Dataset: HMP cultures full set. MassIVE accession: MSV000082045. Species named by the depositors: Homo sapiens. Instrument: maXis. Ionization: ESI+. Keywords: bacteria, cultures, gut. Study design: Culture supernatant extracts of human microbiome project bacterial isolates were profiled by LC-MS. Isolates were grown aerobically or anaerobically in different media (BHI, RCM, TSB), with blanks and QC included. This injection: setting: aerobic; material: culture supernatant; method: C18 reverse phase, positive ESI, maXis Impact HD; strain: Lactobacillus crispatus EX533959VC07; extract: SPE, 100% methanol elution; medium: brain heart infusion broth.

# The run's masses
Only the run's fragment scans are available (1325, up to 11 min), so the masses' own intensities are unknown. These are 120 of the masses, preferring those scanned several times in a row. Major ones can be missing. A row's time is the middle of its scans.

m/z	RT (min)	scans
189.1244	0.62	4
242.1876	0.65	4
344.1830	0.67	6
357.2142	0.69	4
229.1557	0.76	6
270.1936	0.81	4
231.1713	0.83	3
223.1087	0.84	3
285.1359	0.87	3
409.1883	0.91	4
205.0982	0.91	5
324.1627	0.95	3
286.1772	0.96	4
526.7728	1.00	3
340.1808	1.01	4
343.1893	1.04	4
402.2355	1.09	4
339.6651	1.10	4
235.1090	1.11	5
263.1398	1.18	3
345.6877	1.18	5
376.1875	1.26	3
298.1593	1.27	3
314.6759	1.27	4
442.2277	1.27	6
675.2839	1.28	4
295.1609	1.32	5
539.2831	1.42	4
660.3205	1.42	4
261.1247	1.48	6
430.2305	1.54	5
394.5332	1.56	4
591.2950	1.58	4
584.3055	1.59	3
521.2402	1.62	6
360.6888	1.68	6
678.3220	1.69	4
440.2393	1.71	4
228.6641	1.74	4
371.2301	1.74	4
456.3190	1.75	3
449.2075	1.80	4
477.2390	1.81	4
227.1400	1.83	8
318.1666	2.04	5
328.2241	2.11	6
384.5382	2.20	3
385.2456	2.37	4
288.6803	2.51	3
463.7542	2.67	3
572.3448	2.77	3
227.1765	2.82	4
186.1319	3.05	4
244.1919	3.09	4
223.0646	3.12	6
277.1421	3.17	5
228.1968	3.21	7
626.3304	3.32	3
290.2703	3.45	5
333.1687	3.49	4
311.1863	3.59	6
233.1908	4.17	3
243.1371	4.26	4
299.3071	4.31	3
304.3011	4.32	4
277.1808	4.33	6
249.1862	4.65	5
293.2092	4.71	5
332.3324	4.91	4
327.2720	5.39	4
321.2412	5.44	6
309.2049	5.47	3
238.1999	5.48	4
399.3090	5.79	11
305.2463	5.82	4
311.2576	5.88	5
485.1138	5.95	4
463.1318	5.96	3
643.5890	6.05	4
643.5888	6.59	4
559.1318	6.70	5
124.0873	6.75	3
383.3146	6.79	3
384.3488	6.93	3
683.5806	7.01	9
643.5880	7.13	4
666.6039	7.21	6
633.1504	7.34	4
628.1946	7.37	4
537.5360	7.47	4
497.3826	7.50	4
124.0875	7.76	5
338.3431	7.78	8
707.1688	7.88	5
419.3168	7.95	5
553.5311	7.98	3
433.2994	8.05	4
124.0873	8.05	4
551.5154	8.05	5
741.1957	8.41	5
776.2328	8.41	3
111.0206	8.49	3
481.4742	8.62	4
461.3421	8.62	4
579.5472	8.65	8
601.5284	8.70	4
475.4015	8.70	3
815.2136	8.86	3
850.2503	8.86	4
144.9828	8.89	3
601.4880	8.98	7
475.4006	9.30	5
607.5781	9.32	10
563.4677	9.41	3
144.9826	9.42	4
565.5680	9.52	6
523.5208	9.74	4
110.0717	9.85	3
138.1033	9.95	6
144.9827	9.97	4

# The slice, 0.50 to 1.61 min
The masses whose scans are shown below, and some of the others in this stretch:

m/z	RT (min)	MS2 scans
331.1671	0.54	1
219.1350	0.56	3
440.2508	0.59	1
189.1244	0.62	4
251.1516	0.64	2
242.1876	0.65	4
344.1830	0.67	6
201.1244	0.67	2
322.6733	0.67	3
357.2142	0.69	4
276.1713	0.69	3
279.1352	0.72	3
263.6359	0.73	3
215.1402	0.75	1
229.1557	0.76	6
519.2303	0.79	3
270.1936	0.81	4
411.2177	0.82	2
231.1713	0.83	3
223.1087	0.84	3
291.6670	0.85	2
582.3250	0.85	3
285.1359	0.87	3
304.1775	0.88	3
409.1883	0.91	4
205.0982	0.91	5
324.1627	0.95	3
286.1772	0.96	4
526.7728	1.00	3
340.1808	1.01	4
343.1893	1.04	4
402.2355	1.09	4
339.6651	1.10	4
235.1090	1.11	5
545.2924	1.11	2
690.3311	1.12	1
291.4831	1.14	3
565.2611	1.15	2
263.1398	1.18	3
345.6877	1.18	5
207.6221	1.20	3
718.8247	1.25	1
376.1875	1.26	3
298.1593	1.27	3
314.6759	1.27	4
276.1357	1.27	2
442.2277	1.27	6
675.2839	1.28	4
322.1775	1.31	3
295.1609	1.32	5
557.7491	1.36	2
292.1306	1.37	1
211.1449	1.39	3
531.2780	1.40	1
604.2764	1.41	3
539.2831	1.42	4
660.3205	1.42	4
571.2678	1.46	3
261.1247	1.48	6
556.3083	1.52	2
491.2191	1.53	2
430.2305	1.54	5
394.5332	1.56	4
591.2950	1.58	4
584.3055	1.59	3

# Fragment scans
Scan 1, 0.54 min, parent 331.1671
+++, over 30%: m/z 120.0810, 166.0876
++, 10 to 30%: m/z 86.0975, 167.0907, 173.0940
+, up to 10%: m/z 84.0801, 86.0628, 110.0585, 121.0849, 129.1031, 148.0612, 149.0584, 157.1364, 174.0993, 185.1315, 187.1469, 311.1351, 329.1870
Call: Ion formula C18H23N2O4+; adduct and structure open. Likely class: Carboxylic acids and derivatives.
Peaks: m/z 86.0975 C5H12N+ | m/z 120.0810 C8H10N+ | m/z 129.1031 C6H13N2O+ | m/z 148.0612 C5H10NO4+ | m/z 166.0876 C9H12NO2+

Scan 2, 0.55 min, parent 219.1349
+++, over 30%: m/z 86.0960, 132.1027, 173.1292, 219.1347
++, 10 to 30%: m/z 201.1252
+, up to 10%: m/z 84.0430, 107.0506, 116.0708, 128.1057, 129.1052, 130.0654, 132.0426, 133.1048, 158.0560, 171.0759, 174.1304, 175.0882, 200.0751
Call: C9H18N2O4, [M+H]+: Serylleucine or an isomer (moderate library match). CC(C)CC(NC(=O)C(N)CO)C(=O)O. (Organic acids and derivatives > Carboxylic acids and derivatives).
Peaks: m/z 86.0960 C5H12N+ | m/z 132.1027 C6H14NO2+ | m/z 173.1292 C8H17N2O2+ | m/z 201.1252 C9H17N2O3+ | m/z 219.1347 precursor

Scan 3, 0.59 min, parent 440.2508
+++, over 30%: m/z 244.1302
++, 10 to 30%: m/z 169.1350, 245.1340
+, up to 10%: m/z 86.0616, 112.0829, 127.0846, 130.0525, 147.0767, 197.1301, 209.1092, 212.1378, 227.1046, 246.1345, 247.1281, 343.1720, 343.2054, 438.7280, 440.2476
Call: Ion C20H34N5O6+, likely [M+H]+ of C20H33N5O6; structure open. Likely class: Polypeptides.
Peaks: m/z 147.0767 C5H11N2O3+ | m/z 169.1350 C9H17N2O+ | m/z 197.1301 C10H17N2O2+ | m/z 244.1302 C10H18N3O4+ | m/z 440.2476 precursor
Candidates for C20H33N5O6 [M+H]+, with the chance of each: CC(C)C(NC(=O)C1CCCN1)C(=O)N1CCCC1C(=O)NC(CCC(N)=O)C(=O)O (in silico), p=0.24 | other, p=0.76

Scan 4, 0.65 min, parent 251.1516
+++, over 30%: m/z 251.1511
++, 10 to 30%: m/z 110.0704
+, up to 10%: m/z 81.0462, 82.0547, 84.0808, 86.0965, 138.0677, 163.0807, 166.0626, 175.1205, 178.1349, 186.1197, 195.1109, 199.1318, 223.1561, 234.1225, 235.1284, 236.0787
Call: Ion formula probably C12H19N4O2+. Likely class: Carboxylic acids and derivatives.
Peaks: m/z 81.0462 C4H5N2+ | m/z 84.0808 C5H10N+ | m/z 86.0965 C5H12N+ | m/z 110.0704 C5H8N3+ | m/z 166.0626 C7H8N3O2+ | m/z 175.1205 C6H15N4O2+ | m/z 178.1349 C10H16N3+ | m/z 223.1561 C11H19N4O+ | m/z 251.1511 precursor

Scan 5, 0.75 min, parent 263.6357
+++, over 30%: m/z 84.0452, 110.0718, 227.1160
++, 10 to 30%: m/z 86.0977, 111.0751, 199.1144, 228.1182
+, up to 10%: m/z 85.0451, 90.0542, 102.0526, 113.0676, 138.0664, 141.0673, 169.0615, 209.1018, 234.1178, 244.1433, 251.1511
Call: No confident formula. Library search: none.

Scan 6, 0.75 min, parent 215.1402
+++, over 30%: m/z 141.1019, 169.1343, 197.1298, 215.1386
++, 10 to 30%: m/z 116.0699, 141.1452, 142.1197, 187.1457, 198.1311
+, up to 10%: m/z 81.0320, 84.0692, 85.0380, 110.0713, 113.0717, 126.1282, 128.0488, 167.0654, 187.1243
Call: Ion formula C10H19N2O3+; adduct and structure open. Possibly formed in the source.
Peaks: m/z 113.0717 C5H9N2O+ | m/z 116.0699 C5H10NO2+ | m/z 126.1282 C8H16N+ | m/z 141.1019 C7H13N2O+ | m/z 169.1343 C9H17N2O+ | m/z 187.1457 C9H19N2O2+ | m/z 197.1298 C10H17N2O2+ | m/z 215.1386 precursor

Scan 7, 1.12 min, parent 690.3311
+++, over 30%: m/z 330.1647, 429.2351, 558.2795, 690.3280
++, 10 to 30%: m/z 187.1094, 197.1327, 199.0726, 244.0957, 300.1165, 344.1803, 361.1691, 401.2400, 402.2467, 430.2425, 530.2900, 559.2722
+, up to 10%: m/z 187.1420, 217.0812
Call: Ion C28H48N7O13+, likely [M+H]+ of C28H47N7O13; structure open. This scan alone may not settle the call.
Peaks: m/z 187.1094 C8H15N2O3+ | m/z 197.1327 C15H17+ | m/z 300.1165 C7H18N5O8+ | m/z 530.2900 C21H44N3O12+ | m/z 558.2795 C24H40N5O10+ | m/z 559.2722 C23H39N6O10+ | m/z 690.3280 precursor

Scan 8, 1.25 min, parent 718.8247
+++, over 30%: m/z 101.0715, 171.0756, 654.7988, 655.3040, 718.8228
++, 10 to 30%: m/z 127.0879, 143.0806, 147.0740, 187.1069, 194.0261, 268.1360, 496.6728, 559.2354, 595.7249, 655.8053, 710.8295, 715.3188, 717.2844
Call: Low-mass fragments fit 127.0879 C6H11N2O+, 101.0715 C4H9N2O+. No confident formula. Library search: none.

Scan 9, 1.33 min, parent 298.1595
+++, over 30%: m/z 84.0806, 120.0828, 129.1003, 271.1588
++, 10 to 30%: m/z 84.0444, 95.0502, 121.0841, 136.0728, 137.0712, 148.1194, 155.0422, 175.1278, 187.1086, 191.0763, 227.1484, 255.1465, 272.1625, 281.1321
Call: Mass differences fit NH3 to 281.1321. Low-mass fragments fit 95.0502 C6H7O+, 84.0806 C5H10N+, 84.0444 C4H6NO+. No confident formula. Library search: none.

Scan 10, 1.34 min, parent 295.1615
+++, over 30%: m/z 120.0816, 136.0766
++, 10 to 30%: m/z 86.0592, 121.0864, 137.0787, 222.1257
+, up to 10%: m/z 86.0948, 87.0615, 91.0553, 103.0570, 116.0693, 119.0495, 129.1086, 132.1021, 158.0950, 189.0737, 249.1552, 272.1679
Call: Low-mass fragments fit 120.0816 C8H10N+, 91.0553 C7H7+, 86.0592 C4H8NO+. Tentative formulas, best first: C10H23N4O6+, score 0.29. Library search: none.

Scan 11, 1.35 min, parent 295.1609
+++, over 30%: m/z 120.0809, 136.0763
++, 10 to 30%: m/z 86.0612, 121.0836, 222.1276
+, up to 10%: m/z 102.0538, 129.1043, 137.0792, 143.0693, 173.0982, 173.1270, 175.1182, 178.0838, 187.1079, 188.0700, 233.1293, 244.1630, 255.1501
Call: Low-mass fragments fit 120.0809 C8H10N+, 86.0612 C4H8NO+. No confident formula. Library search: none.

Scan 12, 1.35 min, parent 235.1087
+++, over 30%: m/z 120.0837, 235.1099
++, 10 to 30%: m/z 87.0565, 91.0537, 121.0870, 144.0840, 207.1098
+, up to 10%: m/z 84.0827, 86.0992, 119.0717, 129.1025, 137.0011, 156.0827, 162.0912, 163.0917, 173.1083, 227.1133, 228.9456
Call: Ion C12H15N2O3+, likely [M+H]+ of C12H14N2O3; structure open.

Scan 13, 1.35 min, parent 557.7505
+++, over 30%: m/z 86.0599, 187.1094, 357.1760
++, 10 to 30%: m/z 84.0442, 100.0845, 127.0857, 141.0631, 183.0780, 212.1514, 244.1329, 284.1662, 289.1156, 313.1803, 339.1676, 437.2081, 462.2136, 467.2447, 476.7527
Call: Low-mass fragments fit 86.0599 C4H8NO+, 84.0442 C4H6NO+. No confident formula. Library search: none.

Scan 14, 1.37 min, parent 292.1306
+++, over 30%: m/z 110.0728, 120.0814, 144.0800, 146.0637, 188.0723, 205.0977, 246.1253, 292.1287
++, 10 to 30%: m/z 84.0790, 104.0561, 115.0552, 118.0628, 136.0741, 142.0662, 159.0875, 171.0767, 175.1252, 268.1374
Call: Ion C14H18N3O4+, likely [M+H]+ of C14H17N3O4; structure open. Likely class: Carboxylic acids and derivatives.
Peaks: m/z 115.0552 C9H7+ | m/z 120.0814 C8H10N+ | m/z 142.0662 C10H8N+ | m/z 144.0800 C10H10N+ | m/z 171.0767 C7H11N2O3+ | m/z 188.0723 C11H10NO2+ | m/z 205.0977 C11H13N2O2+ | m/z 246.1253 C13H16N3O2+ | m/z 292.1287 precursor
Candidates, with the chance of each: NC(CO)C(=O)NC(Cc1c[nH]c2ccccc12)C(=O)O as [M+H]+, p=0.38 | 2-(ethenoxycarbonylamino)-3-(1H-indol-3-yl)propanoic acid, C=COC(=O)NC(Cc1c[nH]c2ccccc12)C(=O)O as [M+NH4]+, p=0.07 | CC(NNC(Cc1c[nH]c2ccccc12)C(=O)O)C(=O)O as [M+H]+, p=0.05 | Trp-Ser, NC(Cc1c[nH]c2ccccc12)C(=O)NC(CO)C(=O)O as [M+H]+, p=0.05 | other, p=0.45

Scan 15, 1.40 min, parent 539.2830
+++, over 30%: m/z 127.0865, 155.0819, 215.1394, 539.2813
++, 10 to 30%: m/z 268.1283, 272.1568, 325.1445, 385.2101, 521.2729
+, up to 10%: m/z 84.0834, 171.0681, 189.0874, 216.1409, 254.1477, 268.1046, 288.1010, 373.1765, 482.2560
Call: Ion C24H39N6O8+, likely [M+H]+ of C24H38N6O8; structure open. Likely class: Polypeptides. This scan alone may not settle the call.
Peaks: m/z 127.0865 C6H11N2O+ | m/z 155.0819 C7H11N2O2+ | m/z 189.0874 C7H13N2O4+ | m/z 215.1394 C10H19N2O3+ | m/z 254.1477 C7H20N5O5+ | m/z 272.1568 C7H22N5O6+ | m/z 373.1765 C20H25N2O5+ | m/z 385.2101 C17H29N4O6+ | m/z 521.2729 C24H37N6O7+ | m/z 539.2813 precursor
Candidates for C24H38N6O8 [M+H]+, with the chance of each: CC(C)C(NC(=O)C1CCCN1C(=O)CNC(=O)C1CC(O)CN1C(=O)C1CCCN1C(=O)CN)C(=O)O (in silico), p=0.18 | other, p=0.82

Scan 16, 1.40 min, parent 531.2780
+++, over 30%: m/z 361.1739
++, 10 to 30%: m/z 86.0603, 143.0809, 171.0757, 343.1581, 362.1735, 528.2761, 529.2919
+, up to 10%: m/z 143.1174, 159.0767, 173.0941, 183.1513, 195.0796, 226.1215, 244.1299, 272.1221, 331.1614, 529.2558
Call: Ion C22H39N6O9+, likely [M+H]+ of C22H38N6O9; structure open.
Peaks: m/z 86.0603 C4H8NO+ | m/z 143.1174 C7H15N2O+ | m/z 159.0767 C6H11N2O3+ | m/z 244.1299 C10H18N3O4+ | m/z 331.1614 C13H23N4O6+ | m/z 343.1581 C9H23N6O8+ | m/z 361.1739 C14H25N4O7+

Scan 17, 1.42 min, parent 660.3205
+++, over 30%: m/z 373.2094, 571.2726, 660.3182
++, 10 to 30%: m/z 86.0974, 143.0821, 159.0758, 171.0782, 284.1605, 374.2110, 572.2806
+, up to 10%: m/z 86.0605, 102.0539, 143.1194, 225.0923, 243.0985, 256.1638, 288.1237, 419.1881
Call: Ion formula probably C27H46N7O12+.
Peaks: m/z 86.0605 C4H8NO+ | m/z 86.0974 C5H12N+ | m/z 143.0821 C6H11N2O2+ | m/z 143.1194 C7H15N2O+ | m/z 171.0782 C7H11N2O3+ | m/z 225.0923 C15H13O2+ | m/z 256.1638 C7H22N5O5+ | m/z 571.2726 C24H39N6O10+ | m/z 660.3182 precursor

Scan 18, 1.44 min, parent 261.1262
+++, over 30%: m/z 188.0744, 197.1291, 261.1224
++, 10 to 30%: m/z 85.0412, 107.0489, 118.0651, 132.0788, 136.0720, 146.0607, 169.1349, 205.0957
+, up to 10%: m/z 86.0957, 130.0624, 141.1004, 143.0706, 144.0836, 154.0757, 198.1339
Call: Low-mass fragments fit 169.1349 C9H17N2O+, 86.0957 C5H12N+. No confident formula. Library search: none.

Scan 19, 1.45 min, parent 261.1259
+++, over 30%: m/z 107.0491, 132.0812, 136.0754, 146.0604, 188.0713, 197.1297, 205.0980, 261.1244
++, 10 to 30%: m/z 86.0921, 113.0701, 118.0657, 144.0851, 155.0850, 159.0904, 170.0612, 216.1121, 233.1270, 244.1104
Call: Ion formula C14H17N2O3+; adduct and structure open. Possibly formed in the source.
Peaks: m/z 107.0491 C7H7O+ | m/z 113.0701 C5H9N2O+ | m/z 118.0657 C8H8N+ | m/z 132.0812 C9H10N+ | m/z 136.0754 C8H10NO+ | m/z 146.0604 C9H8NO+ | m/z 155.0850 C12H11+ | m/z 170.0612 C11H8NO+ | m/z 188.0713 C11H10NO2+ | m/z 205.0980 C11H13N2O2+ | m/z 261.1244 precursor

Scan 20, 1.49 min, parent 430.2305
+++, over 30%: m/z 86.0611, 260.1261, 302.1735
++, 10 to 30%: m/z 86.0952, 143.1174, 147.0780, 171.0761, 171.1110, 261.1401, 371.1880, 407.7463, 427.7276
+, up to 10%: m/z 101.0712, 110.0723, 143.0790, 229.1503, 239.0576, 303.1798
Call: Ion C18H32N5O7+, likely [M+H]+ of C18H31N5O7; structure open. Likely class: Carboxylic acids and derivatives. This scan alone may not settle the call.
Peaks: m/z 86.0611 C4H8NO+ | m/z 101.0712 C4H9N2O+ | m/z 110.0723 C5H8N3+ | m/z 147.0780 C5H11N2O3+ | m/z 171.0761 C7H11N2O3+ | m/z 239.0576 C11H11O6+
Candidates for C18H31N5O7 [M+H]+, with the chance of each: CC(C)CC(NC(=O)CN)C(=O)N1CC(O)CC1C(=O)NCC(=O)NC(C)C(=O)O (in silico), p=0.08 | CCC(C)C(NC(=O)CN)C(=O)N1CC(O)CC1C(=O)NCC(=O)NC(C)C(=O)O (in silico), p=0.03 | other, p=0.89

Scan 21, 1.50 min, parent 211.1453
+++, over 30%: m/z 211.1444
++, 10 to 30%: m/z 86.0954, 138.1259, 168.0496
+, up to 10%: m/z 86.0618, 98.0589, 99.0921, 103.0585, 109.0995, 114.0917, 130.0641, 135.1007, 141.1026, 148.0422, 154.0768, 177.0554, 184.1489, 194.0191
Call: Ion formula probably C11H19N2O2+.

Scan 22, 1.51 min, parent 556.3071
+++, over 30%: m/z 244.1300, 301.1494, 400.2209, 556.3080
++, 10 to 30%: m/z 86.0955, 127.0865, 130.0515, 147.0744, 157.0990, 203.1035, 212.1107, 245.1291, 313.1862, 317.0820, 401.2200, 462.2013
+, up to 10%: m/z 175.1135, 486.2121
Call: Low-mass fragments fit 86.0955 C5H12N+. No confident formula. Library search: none.

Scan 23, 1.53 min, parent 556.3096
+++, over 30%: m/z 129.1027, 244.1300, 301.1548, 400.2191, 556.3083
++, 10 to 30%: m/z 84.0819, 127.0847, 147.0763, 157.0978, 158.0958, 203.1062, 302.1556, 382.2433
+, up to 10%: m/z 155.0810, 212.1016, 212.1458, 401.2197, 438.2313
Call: Ion C24H42N7O8+, likely [M+H]+ of C24H41N7O8; structure open. This scan alone may not settle the call.
Peaks: m/z 84.0819 C5H10N+ | m/z 129.1027 C6H13N2O+ | m/z 147.0763 C5H11N2O3+ | m/z 157.0978 C7H13N2O2+ | m/z 158.0958 C11H12N+ | m/z 203.1062 C13H15O2+ | m/z 301.1548 C17H21N2O3+ | m/z 438.2313 C15H32N7O8+ | m/z 556.3083 precursor

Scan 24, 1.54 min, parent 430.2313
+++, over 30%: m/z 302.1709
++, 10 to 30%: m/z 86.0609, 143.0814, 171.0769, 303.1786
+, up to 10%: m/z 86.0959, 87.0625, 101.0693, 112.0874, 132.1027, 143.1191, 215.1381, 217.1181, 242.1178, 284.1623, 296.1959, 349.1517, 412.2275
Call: Ion C18H32N5O7+, likely [M+H]+ of C18H31N5O7; structure open. Likely class: Carboxylic acids and derivatives. This scan alone may not settle the call.
Peaks: m/z 86.0609 C4H8NO+ | m/z 143.0814 C6H11N2O2+ | m/z 143.1191 C7H15N2O+ | m/z 171.0769 C7H11N2O3+ | m/z 242.1178 C15H16NO2+ | m/z 284.1623 C13H22N3O4+ | m/z 302.1709 C13H24N3O5+
Candidates for C18H31N5O7 [M+H]+, with the chance of each: CC(C)CC(NC(=O)CN)C(=O)N1CC(O)CC1C(=O)NCC(=O)NC(C)C(=O)O (in silico), p=0.08 | CCC(C)C(NC(=O)CN)C(=O)N1CC(O)CC1C(=O)NCC(=O)NC(C)C(=O)O (in silico), p=0.03 | other, p=0.89

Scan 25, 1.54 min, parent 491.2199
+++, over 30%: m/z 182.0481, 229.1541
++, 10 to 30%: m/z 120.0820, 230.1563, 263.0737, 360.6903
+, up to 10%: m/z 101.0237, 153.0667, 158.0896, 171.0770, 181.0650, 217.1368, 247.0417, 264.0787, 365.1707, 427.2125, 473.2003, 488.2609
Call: Ion formula probably C20H35N4O8S+. This scan alone may not settle the call.
Peaks: m/z 101.0237 C4H5O3+ | m/z 120.0820 C8H10N+ | m/z 153.0667 C7H9N2O2+ | m/z 171.0770 C7H11N2O3+ | m/z 182.0481 C5H12NO4S+ | m/z 217.1368 C10H21N2OS+ | m/z 229.1541 C11H21N2O3+ | m/z 263.0737 C14H15O3S+ | m/z 365.1707 C18H25N2O6+

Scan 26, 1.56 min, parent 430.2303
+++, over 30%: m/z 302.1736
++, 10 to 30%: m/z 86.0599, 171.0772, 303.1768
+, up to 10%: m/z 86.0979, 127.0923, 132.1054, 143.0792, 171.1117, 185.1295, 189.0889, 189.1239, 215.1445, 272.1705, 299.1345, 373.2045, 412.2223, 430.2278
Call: Ion C18H32N5O7+, likely [M+H]+ of C18H31N5O7; structure open. Likely class: Carboxylic acids and derivatives. This scan alone may not settle the call.
Peaks: m/z 86.0599 C4H8NO+ | m/z 171.0772 C7H11N2O3+ | m/z 189.1239 C8H17N2O3+ | m/z 430.2278 precursor

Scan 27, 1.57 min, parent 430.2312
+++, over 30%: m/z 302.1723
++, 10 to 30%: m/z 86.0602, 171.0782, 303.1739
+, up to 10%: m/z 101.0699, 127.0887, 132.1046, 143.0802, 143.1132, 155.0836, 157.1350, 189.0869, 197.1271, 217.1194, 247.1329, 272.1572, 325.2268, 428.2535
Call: Ion C18H32N5O7+, likely [M+H]+ of C18H31N5O7; structure open. This scan alone may not settle the call.
Peaks: m/z 86.0602 C4H8NO+ | m/z 171.0782 C7H11N2O3+ | m/z 302.1723 C13H24N3O5+
Candidates for C18H31N5O7 [M+H]+, with the chance of each: CC(C)CC(NC(=O)CN)C(=O)N1CC(O)CC1C(=O)NCC(=O)NC(C)C(=O)O (in silico), p=0.08 | CCC(C)C(NC(=O)CN)C(=O)N1CC(O)CC1C(=O)NCC(=O)NC(C)C(=O)O (in silico), p=0.03 | other, p=0.89

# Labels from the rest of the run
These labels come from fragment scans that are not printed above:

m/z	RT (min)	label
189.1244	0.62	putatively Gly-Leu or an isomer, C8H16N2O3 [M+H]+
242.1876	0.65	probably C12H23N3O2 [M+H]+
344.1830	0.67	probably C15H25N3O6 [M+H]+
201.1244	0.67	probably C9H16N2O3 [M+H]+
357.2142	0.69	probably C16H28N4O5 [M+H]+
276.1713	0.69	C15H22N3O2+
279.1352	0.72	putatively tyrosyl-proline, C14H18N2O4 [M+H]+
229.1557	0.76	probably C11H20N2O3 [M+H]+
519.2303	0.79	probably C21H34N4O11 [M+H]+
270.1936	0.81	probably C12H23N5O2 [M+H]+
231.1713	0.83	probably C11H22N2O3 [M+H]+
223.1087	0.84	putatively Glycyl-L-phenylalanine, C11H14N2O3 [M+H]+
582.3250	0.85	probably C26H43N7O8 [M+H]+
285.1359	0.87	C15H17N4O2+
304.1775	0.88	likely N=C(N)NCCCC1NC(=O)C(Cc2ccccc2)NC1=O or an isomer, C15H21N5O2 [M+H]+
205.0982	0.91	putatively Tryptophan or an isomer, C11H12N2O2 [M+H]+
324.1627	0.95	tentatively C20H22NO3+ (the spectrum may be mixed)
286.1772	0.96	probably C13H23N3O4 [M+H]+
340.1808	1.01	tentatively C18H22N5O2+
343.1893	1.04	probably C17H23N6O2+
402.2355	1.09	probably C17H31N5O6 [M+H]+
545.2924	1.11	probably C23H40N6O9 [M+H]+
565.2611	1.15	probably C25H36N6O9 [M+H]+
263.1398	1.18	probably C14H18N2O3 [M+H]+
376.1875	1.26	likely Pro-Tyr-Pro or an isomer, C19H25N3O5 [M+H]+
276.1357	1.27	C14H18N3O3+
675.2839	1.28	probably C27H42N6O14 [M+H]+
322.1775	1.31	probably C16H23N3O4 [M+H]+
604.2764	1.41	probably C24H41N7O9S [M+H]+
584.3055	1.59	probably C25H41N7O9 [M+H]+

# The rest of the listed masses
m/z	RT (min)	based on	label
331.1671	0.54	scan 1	C18H23N2O4+
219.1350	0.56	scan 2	tentatively Serylleucine or an isomer, C9H18N2O4 [M+H]+
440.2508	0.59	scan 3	probably C20H33N5O6 [M+H]+
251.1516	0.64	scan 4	tentatively C12H19N4O2+
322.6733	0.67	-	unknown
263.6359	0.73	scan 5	unknown
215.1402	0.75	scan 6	C10H19N2O3+
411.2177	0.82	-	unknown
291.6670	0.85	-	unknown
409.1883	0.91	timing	probably [2M+H]+ of the molecule that gives 205.0982 (putatively Tryptophan or an isomer)
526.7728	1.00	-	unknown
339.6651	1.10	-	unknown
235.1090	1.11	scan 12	probably C12H14N2O3 [M+H]+
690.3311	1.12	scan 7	probably C28H47N7O13 [M+H]+
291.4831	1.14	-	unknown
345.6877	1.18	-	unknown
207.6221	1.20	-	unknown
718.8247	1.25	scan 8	unknown
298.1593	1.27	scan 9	unknown
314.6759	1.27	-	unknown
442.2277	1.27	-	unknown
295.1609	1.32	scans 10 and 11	unknown
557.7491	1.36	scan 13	unknown
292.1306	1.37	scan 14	probably C14H17N3O4 [M+H]+
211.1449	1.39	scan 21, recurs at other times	tentatively C11H19N2O2+ (perhaps background, or a peak's tail)
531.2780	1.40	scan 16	probably C22H38N6O9 [M+H]+
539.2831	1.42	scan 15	probably C24H38N6O8 [M+H]+
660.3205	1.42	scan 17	tentatively C27H46N7O12+
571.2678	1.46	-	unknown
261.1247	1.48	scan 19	C14H17N2O3+
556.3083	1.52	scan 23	probably C24H41N7O8 [M+H]+
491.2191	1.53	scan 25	tentatively C20H35N4O8S+
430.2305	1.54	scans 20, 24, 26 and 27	probably C18H31N5O7 [M+H]+
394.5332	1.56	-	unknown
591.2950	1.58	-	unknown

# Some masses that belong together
- At 0.91 min, 2 masses probably come from one molecule, putatively Tryptophan or an isomer (C11H12N2O2): 205.0982 [M+H]+ and 409.1883 [2M+H]+.